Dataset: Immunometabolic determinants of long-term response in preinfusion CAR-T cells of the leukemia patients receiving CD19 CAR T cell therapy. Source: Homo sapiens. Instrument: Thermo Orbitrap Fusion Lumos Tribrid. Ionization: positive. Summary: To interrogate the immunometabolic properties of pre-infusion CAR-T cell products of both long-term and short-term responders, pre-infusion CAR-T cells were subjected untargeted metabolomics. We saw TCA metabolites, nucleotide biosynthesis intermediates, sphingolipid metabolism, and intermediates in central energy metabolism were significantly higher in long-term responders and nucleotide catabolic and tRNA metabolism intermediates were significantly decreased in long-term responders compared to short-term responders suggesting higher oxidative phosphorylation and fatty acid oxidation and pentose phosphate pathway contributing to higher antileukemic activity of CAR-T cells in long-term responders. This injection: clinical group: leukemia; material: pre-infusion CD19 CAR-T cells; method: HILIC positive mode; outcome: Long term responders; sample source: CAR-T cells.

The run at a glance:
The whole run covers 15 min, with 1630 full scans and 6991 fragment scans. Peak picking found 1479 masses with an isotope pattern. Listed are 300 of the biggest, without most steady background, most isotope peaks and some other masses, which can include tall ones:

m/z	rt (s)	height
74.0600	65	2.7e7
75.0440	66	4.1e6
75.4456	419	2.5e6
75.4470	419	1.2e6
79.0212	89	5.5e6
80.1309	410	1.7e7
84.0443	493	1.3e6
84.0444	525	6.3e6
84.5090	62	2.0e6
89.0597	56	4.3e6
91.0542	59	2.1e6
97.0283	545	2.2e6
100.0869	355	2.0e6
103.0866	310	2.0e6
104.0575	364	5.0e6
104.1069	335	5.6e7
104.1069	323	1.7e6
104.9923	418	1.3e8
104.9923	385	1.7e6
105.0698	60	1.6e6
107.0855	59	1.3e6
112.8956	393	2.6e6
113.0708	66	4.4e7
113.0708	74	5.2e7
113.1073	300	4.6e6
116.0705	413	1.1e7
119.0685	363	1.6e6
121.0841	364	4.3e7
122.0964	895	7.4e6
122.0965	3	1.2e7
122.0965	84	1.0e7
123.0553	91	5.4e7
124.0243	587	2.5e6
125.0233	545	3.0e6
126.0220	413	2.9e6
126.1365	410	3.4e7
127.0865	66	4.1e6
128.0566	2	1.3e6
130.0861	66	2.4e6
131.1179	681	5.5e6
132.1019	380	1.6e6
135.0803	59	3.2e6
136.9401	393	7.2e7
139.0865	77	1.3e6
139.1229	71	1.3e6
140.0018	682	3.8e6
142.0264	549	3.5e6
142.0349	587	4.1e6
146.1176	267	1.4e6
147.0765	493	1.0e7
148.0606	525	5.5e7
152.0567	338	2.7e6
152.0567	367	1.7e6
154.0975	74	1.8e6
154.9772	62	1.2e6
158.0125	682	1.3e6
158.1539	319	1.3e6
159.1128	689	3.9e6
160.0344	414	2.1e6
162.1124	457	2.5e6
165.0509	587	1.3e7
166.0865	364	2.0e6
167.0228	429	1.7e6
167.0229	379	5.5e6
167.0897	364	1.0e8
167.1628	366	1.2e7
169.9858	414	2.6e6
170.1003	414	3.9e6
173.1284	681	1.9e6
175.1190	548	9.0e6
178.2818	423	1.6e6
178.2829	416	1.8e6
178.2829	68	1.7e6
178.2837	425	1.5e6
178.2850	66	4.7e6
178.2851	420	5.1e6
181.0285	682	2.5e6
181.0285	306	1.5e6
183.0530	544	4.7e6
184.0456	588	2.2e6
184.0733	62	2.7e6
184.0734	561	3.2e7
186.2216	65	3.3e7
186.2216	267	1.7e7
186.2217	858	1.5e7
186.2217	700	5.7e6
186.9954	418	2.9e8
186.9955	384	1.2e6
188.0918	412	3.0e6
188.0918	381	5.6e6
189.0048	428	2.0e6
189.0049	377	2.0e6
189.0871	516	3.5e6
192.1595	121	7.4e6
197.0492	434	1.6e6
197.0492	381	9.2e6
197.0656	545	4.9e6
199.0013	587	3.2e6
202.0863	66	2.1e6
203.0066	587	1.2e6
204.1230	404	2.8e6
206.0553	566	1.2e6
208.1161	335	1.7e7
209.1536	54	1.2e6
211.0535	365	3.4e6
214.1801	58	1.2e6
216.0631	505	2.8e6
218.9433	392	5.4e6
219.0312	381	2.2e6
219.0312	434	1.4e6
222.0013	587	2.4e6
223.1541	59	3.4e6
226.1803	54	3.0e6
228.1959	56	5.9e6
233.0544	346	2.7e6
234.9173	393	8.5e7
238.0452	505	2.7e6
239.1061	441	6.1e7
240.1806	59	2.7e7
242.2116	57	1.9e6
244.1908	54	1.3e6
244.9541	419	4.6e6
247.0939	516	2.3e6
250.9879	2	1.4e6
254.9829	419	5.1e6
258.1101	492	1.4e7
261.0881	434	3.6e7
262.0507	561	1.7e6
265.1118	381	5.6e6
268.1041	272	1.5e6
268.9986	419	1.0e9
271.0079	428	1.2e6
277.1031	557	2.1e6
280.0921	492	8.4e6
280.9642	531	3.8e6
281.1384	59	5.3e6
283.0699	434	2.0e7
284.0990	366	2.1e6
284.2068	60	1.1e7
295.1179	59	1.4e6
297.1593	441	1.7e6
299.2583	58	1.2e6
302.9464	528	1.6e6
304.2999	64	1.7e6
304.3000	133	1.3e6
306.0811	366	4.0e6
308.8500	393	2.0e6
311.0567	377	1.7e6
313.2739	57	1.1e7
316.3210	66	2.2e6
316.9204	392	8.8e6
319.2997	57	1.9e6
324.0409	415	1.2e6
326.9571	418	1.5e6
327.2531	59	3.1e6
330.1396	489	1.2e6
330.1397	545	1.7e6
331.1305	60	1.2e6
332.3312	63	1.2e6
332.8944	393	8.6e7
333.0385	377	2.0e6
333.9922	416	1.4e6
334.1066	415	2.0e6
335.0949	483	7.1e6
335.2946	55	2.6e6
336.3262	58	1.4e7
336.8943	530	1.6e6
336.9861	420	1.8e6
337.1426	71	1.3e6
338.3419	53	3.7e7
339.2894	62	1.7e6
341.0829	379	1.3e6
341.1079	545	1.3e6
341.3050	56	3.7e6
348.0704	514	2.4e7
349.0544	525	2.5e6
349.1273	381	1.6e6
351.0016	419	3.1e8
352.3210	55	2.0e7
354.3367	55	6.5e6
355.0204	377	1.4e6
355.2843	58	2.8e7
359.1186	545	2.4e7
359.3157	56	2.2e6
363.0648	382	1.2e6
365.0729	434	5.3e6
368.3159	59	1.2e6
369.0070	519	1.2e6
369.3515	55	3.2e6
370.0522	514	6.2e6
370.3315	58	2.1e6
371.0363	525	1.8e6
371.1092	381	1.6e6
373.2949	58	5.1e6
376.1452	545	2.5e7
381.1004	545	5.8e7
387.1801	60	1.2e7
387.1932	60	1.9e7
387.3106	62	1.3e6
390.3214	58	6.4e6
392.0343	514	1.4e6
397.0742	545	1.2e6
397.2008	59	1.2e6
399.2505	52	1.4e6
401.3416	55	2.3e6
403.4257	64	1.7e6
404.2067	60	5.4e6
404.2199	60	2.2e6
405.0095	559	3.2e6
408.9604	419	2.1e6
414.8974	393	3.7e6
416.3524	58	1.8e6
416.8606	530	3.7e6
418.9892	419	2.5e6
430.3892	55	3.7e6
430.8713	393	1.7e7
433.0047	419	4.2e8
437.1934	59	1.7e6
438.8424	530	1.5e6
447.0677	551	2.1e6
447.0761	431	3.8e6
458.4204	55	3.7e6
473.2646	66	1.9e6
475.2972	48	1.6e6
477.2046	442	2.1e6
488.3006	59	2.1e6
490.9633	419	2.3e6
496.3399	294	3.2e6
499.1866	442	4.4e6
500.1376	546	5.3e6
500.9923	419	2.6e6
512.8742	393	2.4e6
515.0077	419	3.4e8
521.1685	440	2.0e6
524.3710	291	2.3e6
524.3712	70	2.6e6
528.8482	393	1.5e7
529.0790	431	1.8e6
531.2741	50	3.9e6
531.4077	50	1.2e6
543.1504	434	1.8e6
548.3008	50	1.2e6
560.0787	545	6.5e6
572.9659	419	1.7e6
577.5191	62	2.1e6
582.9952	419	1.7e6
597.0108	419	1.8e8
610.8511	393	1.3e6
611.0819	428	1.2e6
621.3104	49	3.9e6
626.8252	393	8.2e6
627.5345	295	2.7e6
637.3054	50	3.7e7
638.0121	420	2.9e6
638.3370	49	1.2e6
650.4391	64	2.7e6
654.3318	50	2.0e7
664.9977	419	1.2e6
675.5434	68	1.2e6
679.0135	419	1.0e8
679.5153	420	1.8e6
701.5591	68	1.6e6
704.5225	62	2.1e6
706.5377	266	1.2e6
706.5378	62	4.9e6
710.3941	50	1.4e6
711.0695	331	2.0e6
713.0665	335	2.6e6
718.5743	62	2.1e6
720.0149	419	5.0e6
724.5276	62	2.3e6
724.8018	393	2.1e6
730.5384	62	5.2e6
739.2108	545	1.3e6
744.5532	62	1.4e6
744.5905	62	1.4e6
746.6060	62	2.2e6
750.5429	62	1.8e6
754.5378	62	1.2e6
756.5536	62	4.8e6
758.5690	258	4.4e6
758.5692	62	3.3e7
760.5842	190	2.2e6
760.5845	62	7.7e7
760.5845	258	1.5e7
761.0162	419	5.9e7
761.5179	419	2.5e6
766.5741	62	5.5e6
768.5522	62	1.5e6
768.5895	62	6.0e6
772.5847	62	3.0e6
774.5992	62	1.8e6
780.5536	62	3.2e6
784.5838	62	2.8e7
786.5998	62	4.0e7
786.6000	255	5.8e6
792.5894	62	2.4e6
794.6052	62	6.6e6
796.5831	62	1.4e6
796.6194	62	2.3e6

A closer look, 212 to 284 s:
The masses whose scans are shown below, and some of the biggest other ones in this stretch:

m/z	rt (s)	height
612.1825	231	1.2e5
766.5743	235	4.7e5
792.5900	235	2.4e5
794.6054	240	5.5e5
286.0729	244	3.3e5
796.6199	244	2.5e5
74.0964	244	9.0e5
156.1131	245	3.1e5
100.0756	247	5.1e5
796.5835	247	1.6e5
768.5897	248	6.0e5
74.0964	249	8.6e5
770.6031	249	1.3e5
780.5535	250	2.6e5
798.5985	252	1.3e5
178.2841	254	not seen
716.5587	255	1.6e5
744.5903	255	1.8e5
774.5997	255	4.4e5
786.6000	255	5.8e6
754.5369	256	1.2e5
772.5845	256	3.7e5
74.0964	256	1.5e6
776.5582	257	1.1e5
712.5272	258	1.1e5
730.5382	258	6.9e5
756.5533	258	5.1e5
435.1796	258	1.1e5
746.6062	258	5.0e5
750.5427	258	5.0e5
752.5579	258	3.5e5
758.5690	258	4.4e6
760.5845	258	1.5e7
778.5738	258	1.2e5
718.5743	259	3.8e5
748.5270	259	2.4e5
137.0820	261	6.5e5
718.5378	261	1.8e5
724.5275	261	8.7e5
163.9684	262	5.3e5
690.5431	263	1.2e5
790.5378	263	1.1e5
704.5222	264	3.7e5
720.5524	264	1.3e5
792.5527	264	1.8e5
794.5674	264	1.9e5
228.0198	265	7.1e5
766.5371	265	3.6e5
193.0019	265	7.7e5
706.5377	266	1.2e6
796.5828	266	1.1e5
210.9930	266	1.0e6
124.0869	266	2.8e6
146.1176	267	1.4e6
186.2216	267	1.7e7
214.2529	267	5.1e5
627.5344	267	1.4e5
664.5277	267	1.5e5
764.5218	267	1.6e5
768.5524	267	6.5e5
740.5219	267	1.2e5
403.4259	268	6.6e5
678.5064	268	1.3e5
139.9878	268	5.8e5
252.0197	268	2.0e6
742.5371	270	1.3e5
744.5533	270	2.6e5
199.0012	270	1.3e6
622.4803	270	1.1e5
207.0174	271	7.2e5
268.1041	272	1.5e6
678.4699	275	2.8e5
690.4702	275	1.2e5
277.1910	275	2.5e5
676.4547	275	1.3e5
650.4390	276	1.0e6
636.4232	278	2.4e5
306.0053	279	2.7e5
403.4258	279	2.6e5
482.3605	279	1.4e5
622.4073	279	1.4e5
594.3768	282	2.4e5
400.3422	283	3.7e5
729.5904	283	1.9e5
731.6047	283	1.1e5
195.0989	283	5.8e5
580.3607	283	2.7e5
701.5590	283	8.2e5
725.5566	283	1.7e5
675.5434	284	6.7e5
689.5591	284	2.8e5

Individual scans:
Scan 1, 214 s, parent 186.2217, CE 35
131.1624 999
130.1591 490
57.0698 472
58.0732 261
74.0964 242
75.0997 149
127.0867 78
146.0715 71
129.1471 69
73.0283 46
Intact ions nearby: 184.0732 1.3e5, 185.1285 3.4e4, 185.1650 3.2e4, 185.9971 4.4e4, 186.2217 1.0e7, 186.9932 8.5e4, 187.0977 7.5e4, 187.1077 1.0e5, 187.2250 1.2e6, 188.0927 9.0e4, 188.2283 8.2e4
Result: The ion is C12H28N+. Some main peaks are unassigned, so the spectrum may be mixed.

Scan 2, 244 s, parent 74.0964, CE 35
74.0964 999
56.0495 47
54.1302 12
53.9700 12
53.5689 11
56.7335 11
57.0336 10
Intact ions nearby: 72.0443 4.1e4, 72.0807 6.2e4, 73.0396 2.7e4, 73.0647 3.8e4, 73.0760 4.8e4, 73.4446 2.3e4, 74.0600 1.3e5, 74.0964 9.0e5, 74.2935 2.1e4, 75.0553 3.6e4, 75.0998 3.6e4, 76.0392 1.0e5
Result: Ion formula probably C4H12N+.

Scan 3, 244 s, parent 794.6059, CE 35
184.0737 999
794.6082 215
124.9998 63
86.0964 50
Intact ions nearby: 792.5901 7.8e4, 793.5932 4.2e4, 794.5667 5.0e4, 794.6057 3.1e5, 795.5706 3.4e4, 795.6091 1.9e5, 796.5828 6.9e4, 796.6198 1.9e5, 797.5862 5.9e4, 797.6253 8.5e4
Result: Ion C46H85NO7P+, likely [M+H]+ of C46H84NO7P; structure open. Confidence 0.96. Likely class: Glycerophospholipids.
Assigned peaks:
  794.6082 precursor
  184.0737 C5H15NO4P+
  124.9998 C2H6O4P+
  86.0964 C5H12N+

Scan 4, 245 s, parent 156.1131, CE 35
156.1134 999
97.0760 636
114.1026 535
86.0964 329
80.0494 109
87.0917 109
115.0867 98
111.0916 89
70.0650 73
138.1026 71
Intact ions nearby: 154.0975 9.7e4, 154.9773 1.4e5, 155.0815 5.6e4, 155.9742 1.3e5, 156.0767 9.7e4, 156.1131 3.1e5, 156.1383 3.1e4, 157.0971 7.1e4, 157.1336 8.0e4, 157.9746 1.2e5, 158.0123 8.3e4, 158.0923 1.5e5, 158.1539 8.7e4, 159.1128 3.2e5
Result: The ion is C7H14N3O+. Confidence 0.98.
Assigned peaks:
  156.1134 precursor
  138.1026 C7H12N3+ (H2O lost)
  115.0867 C5H11N2O+ (C2H3N lost)
  114.1026 C5H12N3+ (C2H2O lost)
  111.0916 C6H11N2+ (CH3NO lost)
  97.0760 C5H9N2+ (C2H5NO lost)
  87.0917 C4H11N2+ (C3H3NO lost)
  86.0964 C5H12N+ (C2H2N2O lost)
  80.0494 C5H6N+ (C2H8N2O lost)
  70.0650 C4H8N+ (C3H6N2O lost)

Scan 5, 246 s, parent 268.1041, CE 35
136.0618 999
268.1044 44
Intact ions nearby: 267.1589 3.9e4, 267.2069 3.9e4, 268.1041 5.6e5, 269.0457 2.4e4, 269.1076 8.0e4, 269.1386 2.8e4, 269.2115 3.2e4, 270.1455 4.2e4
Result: The ion is C10H14N5O4+. A better scan would help confirm this. Confidence 0.92.
Assigned peaks:
  268.1044 precursor
  136.0618 C5H6N5+
Ranked candidates for C10H13N5O4 [M+H]+:
  2-(hydroxymethyl)-5-(2-imino-1H-purin-9-yl)oxolane-3,4-diol, N=c1nc2c(c[nH]1)ncn2C1OC(CO)C(O)C1O (0.17)
  Adenosine, Nc1ncnc2c1ncn2C1OC(CO)C(O)C1O (0.06)
  2-(6-aminopurin-9-yl)-5-methoxyoxolane-3,4-diol, COC1OC(n2cnc3c(N)ncnc32)C(O)C1O (0.06)
  other (0.71)

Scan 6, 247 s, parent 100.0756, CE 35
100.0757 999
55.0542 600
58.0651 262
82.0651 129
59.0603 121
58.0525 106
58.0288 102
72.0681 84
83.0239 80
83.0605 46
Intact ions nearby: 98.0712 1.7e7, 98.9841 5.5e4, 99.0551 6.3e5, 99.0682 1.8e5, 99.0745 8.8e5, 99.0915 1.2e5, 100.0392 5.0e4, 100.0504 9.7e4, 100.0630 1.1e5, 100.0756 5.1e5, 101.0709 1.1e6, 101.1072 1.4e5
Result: The ion is C5H10NO+. Confidence 1.00.
Assigned peaks:
  100.0757 precursor
  82.0651 C5H8N+ (H2O lost)
  58.0651 C3H8N+ (C2H2O lost)
  58.0288 C2H4NO+ (C3H6 lost)
  55.0542 C4H7+ (CH3NO lost)

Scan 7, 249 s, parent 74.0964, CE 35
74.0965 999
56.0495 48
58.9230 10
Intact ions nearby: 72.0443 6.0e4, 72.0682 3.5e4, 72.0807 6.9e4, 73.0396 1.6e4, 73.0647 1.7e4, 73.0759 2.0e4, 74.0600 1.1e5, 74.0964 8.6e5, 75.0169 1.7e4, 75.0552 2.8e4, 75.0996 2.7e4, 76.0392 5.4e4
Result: The ion is C4H12N+. A better scan would help confirm this.

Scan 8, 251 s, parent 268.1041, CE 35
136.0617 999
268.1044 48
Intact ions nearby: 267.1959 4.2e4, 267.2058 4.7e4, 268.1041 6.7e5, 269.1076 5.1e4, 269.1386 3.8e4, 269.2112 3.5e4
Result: The ion is C10H14N5O4+. A better scan would help confirm this. Confidence 0.92.
Assigned peaks:
  268.1044 precursor
  136.0617 C5H6N5+
Ranked candidates for C10H13N5O4 [M+H]+:
  2-(hydroxymethyl)-5-(2-imino-1H-purin-9-yl)oxolane-3,4-diol, N=c1nc2c(c[nH]1)ncn2C1OC(CO)C(O)C1O (0.17)
  Adenosine, Nc1ncnc2c1ncn2C1OC(CO)C(O)C1O (0.06)
  2-(6-aminopurin-9-yl)-5-methoxyoxolane-3,4-diol, COC1OC(n2cnc3c(N)ncnc32)C(O)C1O (0.06)
  other (0.71)

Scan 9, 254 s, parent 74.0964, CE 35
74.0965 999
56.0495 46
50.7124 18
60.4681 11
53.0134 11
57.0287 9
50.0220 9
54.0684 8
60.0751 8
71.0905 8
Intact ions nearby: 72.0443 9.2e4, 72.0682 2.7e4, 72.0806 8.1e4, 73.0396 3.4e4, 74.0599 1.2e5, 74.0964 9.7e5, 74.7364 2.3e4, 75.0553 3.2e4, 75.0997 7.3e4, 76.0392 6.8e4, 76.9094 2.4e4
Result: The ion is C4H12N+. A better scan would help confirm this.

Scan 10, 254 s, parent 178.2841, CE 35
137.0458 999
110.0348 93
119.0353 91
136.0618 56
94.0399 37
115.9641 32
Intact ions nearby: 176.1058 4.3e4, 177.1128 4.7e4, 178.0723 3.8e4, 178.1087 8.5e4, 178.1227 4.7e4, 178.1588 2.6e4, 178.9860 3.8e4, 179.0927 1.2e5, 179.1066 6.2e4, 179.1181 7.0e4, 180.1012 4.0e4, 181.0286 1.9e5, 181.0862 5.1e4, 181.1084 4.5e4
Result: Unassigned.

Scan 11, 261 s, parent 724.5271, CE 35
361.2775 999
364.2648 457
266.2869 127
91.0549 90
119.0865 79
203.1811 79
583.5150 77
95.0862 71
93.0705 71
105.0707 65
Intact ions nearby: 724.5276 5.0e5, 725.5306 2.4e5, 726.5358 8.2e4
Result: Ion C41H75NO7P+, likely [M+H]+ of C41H74NO7P; structure open. Confidence 0.96. Likely class: Glycerophospholipids.
Assigned peaks:
  361.2775 C26H35N+•
  119.0865 C9H11+
  105.0707 C8H9+
  95.0862 C7H11+
  93.0705 C7H9+
  91.0549 C7H7+

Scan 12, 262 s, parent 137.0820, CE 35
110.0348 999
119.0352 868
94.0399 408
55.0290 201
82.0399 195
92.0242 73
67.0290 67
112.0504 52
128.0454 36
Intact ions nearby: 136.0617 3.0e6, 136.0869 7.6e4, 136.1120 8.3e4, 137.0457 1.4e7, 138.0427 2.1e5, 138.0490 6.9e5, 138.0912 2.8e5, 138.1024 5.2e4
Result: Ion formula probably C6H9N4+. May be an in-source fragment. The spectrum may be mixed.

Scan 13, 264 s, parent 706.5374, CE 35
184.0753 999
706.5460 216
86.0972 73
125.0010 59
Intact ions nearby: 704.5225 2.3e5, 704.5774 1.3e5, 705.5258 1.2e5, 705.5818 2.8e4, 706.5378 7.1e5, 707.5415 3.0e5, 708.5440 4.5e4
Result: Ion C38H77NO8P+, likely [M+H]+ of C38H76NO8P; structure open. Confidence 0.96. Likely class: Glycerophospholipids.
Assigned peaks:
  706.5460 precursor
  184.0753 C12H10NO+
  86.0972 C5H12N+

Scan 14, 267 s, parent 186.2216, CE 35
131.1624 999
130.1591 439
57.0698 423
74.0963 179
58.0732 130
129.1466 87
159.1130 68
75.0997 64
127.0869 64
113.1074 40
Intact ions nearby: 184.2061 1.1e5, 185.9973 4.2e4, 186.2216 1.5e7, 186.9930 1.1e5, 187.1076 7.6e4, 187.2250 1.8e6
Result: The ion is C12H28N+. Some main peaks are unassigned, so the spectrum may be mixed.

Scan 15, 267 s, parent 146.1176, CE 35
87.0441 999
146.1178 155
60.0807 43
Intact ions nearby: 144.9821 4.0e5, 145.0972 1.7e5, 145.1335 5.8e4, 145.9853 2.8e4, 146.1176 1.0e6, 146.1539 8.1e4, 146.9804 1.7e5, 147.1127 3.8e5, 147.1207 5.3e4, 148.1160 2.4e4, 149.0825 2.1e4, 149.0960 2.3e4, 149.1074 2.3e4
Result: The ion is C7H16NO2+. Confidence 1.00.
Assigned peaks:
  146.1178 precursor
  87.0441 C4H7O2+ (C3H9N lost)
  60.0807 C3H10N+ (C4H6O2 lost)
Ranked candidates for C7H16NO2 [M]+:
  Deoxycarnitine, C[N+](C)(C)CCCC(=O)O (0.39)
  Acetylcholine, CC(=O)OCC[N+](C)(C)C (0.16)
  other (0.45)

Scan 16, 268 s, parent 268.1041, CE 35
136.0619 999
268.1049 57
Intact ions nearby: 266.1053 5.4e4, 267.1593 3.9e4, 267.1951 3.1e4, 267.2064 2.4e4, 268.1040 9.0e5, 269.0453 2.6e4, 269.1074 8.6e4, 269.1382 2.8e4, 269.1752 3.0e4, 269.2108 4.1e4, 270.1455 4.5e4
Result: The ion is C10H14N5O4+. A better scan would help confirm this. Confidence 0.96.
Assigned peaks:
  268.1049 precursor
  136.0619 C5H6N5+
Ranked candidates for C10H13N5O4 [M+H]+:
  2-(hydroxymethyl)-5-(2-imino-1H-purin-9-yl)oxolane-3,4-diol, N=c1nc2c(c[nH]1)ncn2C1OC(CO)C(O)C1O (0.11)
  Adenosine, Nc1ncnc2c1ncn2C1OC(CO)C(O)C1O (0.07)
  2-(6-aminopurin-9-yl)-5-methoxyoxolane-3,4-diol, COC1OC(n2cnc3c(N)ncnc32)C(O)C1O (0.06)
  other (0.76)

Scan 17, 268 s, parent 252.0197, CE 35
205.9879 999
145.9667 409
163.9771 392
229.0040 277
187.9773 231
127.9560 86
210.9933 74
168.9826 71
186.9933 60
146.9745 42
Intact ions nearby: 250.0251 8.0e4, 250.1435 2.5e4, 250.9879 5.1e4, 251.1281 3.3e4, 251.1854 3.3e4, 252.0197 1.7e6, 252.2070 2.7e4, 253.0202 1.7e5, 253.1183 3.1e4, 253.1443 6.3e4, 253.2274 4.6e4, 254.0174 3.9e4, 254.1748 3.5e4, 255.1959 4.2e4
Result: Reads as inorganic or metal-containing ion. Confidence 0.80.

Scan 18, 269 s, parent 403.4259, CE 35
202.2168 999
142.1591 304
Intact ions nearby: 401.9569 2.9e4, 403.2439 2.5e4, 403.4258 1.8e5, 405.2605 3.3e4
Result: Ion formula probably C24H55N2O2+. Confidence 0.58.
Assigned peaks:
  202.2168 C12H28NO+
  142.1591 C9H20N+

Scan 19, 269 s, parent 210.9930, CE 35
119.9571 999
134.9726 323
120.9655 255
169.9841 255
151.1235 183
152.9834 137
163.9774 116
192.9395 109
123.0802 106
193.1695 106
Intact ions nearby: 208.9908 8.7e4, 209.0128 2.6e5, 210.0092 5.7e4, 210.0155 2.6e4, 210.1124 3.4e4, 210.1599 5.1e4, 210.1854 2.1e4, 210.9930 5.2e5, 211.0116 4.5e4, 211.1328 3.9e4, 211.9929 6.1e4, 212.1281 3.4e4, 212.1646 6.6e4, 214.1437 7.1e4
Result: Reads as inorganic or metal-containing ion. Confidence 0.80.

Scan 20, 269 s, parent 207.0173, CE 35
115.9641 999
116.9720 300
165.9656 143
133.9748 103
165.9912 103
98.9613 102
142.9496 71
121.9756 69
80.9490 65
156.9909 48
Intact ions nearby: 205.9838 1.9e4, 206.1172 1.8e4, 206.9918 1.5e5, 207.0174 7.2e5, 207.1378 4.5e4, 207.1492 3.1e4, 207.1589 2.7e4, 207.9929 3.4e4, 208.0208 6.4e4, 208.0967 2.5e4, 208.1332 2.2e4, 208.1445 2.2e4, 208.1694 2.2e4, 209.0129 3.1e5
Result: Reads as inorganic or metal-containing ion. Confidence 0.80.

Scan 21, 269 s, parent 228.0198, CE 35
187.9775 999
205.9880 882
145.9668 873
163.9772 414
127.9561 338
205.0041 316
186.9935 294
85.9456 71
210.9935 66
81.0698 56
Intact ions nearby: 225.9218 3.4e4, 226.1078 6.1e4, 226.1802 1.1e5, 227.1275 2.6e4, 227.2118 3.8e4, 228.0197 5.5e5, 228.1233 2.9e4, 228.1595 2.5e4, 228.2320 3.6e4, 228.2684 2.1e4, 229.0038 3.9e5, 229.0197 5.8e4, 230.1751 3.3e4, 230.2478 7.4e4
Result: Reads as inorganic or metal-containing ion. Confidence 0.80.

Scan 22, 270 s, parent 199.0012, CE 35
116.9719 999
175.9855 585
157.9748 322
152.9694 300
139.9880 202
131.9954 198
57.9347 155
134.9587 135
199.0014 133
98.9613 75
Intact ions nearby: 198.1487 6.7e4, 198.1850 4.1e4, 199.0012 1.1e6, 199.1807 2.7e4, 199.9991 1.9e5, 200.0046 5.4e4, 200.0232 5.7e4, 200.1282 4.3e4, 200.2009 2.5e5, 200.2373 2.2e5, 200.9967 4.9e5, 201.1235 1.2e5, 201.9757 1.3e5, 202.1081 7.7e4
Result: Reads as inorganic or metal-containing ion. Confidence 0.80.

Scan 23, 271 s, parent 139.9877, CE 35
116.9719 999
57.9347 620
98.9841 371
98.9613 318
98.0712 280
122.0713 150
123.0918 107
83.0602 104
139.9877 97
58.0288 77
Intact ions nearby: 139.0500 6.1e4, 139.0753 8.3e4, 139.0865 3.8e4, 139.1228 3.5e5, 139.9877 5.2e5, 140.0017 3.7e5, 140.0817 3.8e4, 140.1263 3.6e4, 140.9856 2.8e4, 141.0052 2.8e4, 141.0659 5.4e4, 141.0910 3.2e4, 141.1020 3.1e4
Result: No annotation.

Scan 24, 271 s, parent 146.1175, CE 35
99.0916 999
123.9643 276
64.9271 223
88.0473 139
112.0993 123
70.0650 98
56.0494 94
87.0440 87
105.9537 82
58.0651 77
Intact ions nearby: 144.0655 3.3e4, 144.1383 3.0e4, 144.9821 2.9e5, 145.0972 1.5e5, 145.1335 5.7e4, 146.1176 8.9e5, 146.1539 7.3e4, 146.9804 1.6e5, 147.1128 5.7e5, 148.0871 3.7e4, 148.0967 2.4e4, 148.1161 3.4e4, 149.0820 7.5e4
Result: Ion formula probably C7H16NO2+. Some main peaks are unassigned, so the spectrum may be mixed.

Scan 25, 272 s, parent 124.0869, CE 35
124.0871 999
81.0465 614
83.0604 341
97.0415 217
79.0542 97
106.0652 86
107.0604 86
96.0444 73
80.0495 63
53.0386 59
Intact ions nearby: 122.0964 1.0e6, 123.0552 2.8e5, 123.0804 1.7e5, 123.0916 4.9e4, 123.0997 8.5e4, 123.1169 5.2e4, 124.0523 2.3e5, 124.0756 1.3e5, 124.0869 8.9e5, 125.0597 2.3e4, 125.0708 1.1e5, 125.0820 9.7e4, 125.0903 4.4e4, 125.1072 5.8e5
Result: The ion is C6H10N3+.

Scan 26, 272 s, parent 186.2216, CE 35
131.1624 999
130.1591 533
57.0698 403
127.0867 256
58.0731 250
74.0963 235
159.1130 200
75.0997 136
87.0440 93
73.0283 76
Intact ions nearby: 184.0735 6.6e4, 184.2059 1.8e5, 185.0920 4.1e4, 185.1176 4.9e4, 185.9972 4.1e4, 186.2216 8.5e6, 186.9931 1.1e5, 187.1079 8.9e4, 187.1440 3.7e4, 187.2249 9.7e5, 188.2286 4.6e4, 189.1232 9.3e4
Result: The ion is C12H28N+. Some main peaks are unassigned, so the spectrum may be mixed.

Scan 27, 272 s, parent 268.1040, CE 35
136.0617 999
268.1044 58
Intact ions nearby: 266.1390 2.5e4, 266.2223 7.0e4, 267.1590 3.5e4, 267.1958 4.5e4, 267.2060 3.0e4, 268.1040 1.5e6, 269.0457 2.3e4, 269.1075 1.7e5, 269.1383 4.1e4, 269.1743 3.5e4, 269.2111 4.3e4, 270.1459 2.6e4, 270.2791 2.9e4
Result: The ion is C10H14N5O4+. A better scan would help confirm this. Confidence 0.96.
Assigned peaks:
  268.1044 precursor
  136.0617 C5H6N5+
Ranked candidates for C10H13N5O4 [M+H]+:
  2-(hydroxymethyl)-5-(2-imino-1H-purin-9-yl)oxolane-3,4-diol, N=c1nc2c(c[nH]1)ncn2C1OC(CO)C(O)C1O (0.11)
  Adenosine, Nc1ncnc2c1ncn2C1OC(CO)C(O)C1O (0.07)
  Nc1nncc2c1ncn2C1OC(CO)C(O)C1O (0.05)
  other (0.77)

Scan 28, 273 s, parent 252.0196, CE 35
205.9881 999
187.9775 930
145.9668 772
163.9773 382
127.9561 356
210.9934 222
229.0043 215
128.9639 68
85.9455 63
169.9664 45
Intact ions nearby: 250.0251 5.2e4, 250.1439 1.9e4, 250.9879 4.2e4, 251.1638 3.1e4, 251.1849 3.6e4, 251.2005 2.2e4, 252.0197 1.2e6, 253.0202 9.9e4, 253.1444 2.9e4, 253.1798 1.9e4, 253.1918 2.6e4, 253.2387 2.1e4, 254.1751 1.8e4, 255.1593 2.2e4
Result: Reads as inorganic or metal-containing ion. Confidence 0.80.

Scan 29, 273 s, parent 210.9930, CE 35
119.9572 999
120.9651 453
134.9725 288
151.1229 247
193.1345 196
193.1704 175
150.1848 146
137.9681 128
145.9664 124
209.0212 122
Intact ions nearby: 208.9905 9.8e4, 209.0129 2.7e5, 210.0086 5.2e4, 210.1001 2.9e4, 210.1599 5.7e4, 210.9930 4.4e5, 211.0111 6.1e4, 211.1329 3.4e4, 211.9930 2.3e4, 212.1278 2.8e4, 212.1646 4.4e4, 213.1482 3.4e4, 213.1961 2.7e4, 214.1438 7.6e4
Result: Reads as inorganic or metal-containing ion. Confidence 0.80.

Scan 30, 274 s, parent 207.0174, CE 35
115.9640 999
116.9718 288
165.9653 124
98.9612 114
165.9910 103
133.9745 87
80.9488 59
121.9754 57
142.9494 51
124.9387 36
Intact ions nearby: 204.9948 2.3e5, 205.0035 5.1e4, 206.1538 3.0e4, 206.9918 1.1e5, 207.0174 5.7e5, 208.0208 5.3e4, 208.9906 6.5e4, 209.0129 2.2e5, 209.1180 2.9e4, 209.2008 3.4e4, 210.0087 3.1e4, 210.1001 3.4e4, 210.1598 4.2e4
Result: Reads as inorganic or metal-containing ion. Confidence 0.80.

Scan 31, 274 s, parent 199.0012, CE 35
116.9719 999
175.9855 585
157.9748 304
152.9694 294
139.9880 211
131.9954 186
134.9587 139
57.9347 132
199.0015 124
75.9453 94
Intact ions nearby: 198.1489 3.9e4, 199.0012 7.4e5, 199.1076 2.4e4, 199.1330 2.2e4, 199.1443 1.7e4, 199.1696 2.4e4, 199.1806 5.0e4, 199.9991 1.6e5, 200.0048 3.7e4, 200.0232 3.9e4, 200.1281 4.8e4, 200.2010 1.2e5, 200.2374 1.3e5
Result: Reads as inorganic or metal-containing ion. Confidence 0.80.

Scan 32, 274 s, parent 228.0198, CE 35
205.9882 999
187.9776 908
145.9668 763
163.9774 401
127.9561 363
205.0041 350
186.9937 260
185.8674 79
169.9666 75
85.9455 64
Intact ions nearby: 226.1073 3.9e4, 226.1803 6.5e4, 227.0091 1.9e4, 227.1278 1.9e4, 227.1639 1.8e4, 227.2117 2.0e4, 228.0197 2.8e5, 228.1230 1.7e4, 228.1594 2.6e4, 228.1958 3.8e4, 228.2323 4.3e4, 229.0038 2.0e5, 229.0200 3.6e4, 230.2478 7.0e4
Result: Reads as inorganic or metal-containing ion. Confidence 0.80.

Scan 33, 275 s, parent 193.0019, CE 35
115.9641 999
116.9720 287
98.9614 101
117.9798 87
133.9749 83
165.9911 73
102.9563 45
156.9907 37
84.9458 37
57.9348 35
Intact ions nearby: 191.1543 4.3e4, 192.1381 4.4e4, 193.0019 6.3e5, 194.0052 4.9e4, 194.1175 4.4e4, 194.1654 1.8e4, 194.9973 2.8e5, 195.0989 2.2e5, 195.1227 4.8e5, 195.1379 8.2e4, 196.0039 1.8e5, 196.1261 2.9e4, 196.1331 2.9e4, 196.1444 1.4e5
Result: Reads as inorganic or metal-containing ion. Confidence 0.80.

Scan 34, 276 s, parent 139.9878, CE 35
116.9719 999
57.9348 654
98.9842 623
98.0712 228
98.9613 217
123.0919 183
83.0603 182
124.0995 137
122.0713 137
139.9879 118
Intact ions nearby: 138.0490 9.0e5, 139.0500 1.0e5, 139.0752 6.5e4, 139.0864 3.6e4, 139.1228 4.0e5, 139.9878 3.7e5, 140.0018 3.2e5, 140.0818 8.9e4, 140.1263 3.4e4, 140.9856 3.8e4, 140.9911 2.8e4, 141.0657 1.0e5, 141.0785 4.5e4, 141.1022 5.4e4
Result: Reads as inorganic or metal-containing ion. A better scan would help confirm this. Confidence 0.78. The spectrum may be mixed.

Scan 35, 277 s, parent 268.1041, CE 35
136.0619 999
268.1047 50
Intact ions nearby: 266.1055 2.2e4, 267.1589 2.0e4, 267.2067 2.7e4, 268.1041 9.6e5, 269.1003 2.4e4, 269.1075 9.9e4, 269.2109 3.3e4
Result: The ion is C10H14N5O4+. A better scan would help confirm this. Confidence 0.96.
Assigned peaks:
  268.1047 precursor
  136.0619 C5H6N5+
Ranked candidates for C10H13N5O4 [M+H]+:
  2-(hydroxymethyl)-5-(2-imino-1H-purin-9-yl)oxolane-3,4-diol, N=c1nc2c(c[nH]1)ncn2C1OC(CO)C(O)C1O (0.12)
  Adenosine, Nc1ncnc2c1ncn2C1OC(CO)C(O)C1O (0.08)
  2-(6-aminopurin-9-yl)-5-methoxyoxolane-3,4-diol, COC1OC(n2cnc3c(N)ncnc32)C(O)C1O (0.06)
  other (0.74)

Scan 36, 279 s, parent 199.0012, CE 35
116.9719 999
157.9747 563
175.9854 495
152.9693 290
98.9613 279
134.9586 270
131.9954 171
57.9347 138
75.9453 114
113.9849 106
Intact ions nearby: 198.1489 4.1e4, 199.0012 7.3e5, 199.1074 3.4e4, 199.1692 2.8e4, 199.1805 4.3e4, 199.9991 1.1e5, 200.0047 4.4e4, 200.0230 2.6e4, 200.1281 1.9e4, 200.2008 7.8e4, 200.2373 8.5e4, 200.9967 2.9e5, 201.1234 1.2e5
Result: Reads as inorganic or metal-containing ion. Confidence 0.80.

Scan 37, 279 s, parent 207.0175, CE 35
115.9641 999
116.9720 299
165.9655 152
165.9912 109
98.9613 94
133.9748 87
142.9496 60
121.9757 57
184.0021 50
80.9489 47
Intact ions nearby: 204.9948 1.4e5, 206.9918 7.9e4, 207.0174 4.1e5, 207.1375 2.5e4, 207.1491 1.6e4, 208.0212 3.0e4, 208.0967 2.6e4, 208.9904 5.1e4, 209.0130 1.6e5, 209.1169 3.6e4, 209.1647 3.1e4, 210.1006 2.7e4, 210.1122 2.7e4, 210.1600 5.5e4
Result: Reads as inorganic or metal-containing ion. Confidence 0.80.

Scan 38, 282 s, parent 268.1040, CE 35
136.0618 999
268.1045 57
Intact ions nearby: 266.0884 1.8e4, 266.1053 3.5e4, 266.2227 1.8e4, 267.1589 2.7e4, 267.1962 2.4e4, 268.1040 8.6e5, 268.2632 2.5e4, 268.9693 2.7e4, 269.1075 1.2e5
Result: The ion is C10H14N5O4+. A better scan would help confirm this. Confidence 0.96.
Assigned peaks:
  268.1045 precursor
  136.0618 C5H6N5+
Ranked candidates for C10H13N5O4 [M+H]+:
  2-(hydroxymethyl)-5-(2-imino-1H-purin-9-yl)oxolane-3,4-diol, N=c1nc2c(c[nH]1)ncn2C1OC(CO)C(O)C1O (0.12)
  Adenosine, Nc1ncnc2c1ncn2C1OC(CO)C(O)C1O (0.08)
  2-(6-aminopurin-9-yl)-5-methoxyoxolane-3,4-diol, COC1OC(n2cnc3c(N)ncnc32)C(O)C1O (0.06)
  other (0.74)

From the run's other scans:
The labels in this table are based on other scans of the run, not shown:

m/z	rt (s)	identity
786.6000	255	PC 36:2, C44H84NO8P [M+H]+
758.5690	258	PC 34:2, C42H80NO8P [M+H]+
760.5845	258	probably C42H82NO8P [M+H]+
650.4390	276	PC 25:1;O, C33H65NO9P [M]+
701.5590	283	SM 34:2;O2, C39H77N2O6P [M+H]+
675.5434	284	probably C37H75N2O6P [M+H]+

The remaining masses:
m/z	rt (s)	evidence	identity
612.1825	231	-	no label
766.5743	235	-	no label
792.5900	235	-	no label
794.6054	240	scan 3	probably C46H84NO7P [M+H]+
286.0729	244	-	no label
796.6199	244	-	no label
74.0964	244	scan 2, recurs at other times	tentatively C4H12N+ (perhaps background, or a peak's tail)
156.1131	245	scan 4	C7H14N3O+
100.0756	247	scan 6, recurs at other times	C5H10NO+ (perhaps background, or a peak's tail)
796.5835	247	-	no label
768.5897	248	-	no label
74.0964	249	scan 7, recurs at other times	probably C4H12N+ (perhaps background, or a peak's tail)
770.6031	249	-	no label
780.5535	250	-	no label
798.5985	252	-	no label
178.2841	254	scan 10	no label
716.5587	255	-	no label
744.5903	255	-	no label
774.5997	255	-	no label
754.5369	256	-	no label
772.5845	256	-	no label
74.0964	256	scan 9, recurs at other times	probably C4H12N+ (perhaps background, or a peak's tail)
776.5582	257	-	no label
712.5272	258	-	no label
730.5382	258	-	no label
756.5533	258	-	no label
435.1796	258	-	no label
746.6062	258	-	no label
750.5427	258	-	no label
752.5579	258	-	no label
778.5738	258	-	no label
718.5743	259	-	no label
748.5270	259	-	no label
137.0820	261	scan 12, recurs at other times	tentatively C6H9N4+ (the spectrum may be mixed) (perhaps background, or a peak's tail)
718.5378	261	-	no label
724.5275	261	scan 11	probably C41H74NO7P [M+H]+
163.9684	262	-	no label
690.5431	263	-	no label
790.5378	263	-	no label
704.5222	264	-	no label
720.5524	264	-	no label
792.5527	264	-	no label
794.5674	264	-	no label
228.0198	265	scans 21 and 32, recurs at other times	probably an inorganic or metal-containing ion (perhaps background, or a peak's tail)
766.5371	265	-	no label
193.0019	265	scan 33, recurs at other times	probably an inorganic or metal-containing ion (perhaps background, or a peak's tail)
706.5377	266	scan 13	probably C38H76NO8P [M+H]+
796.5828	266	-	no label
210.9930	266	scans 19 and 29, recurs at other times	probably an inorganic or metal-containing ion (perhaps background, or a peak's tail)
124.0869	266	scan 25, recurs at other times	probably C6H10N3+ (perhaps background, or a peak's tail)
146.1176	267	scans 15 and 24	C7H16NO2+
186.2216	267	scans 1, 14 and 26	probably C12H28N+ (the spectrum may be mixed)
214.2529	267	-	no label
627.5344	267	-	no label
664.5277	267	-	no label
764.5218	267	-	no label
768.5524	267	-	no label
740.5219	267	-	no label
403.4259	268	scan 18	tentatively C24H55N2O2+
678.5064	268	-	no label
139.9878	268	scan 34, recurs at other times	probably an inorganic or metal-containing ion (perhaps background, or a peak's tail)
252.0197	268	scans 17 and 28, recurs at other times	probably an inorganic or metal-containing ion (perhaps background, or a peak's tail)
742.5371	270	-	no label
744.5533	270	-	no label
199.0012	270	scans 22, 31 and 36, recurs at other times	probably an inorganic or metal-containing ion (perhaps background, or a peak's tail)
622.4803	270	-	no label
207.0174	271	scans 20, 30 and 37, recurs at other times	probably an inorganic or metal-containing ion (perhaps background, or a peak's tail)
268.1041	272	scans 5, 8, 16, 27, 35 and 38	probably C10H14N5O4+
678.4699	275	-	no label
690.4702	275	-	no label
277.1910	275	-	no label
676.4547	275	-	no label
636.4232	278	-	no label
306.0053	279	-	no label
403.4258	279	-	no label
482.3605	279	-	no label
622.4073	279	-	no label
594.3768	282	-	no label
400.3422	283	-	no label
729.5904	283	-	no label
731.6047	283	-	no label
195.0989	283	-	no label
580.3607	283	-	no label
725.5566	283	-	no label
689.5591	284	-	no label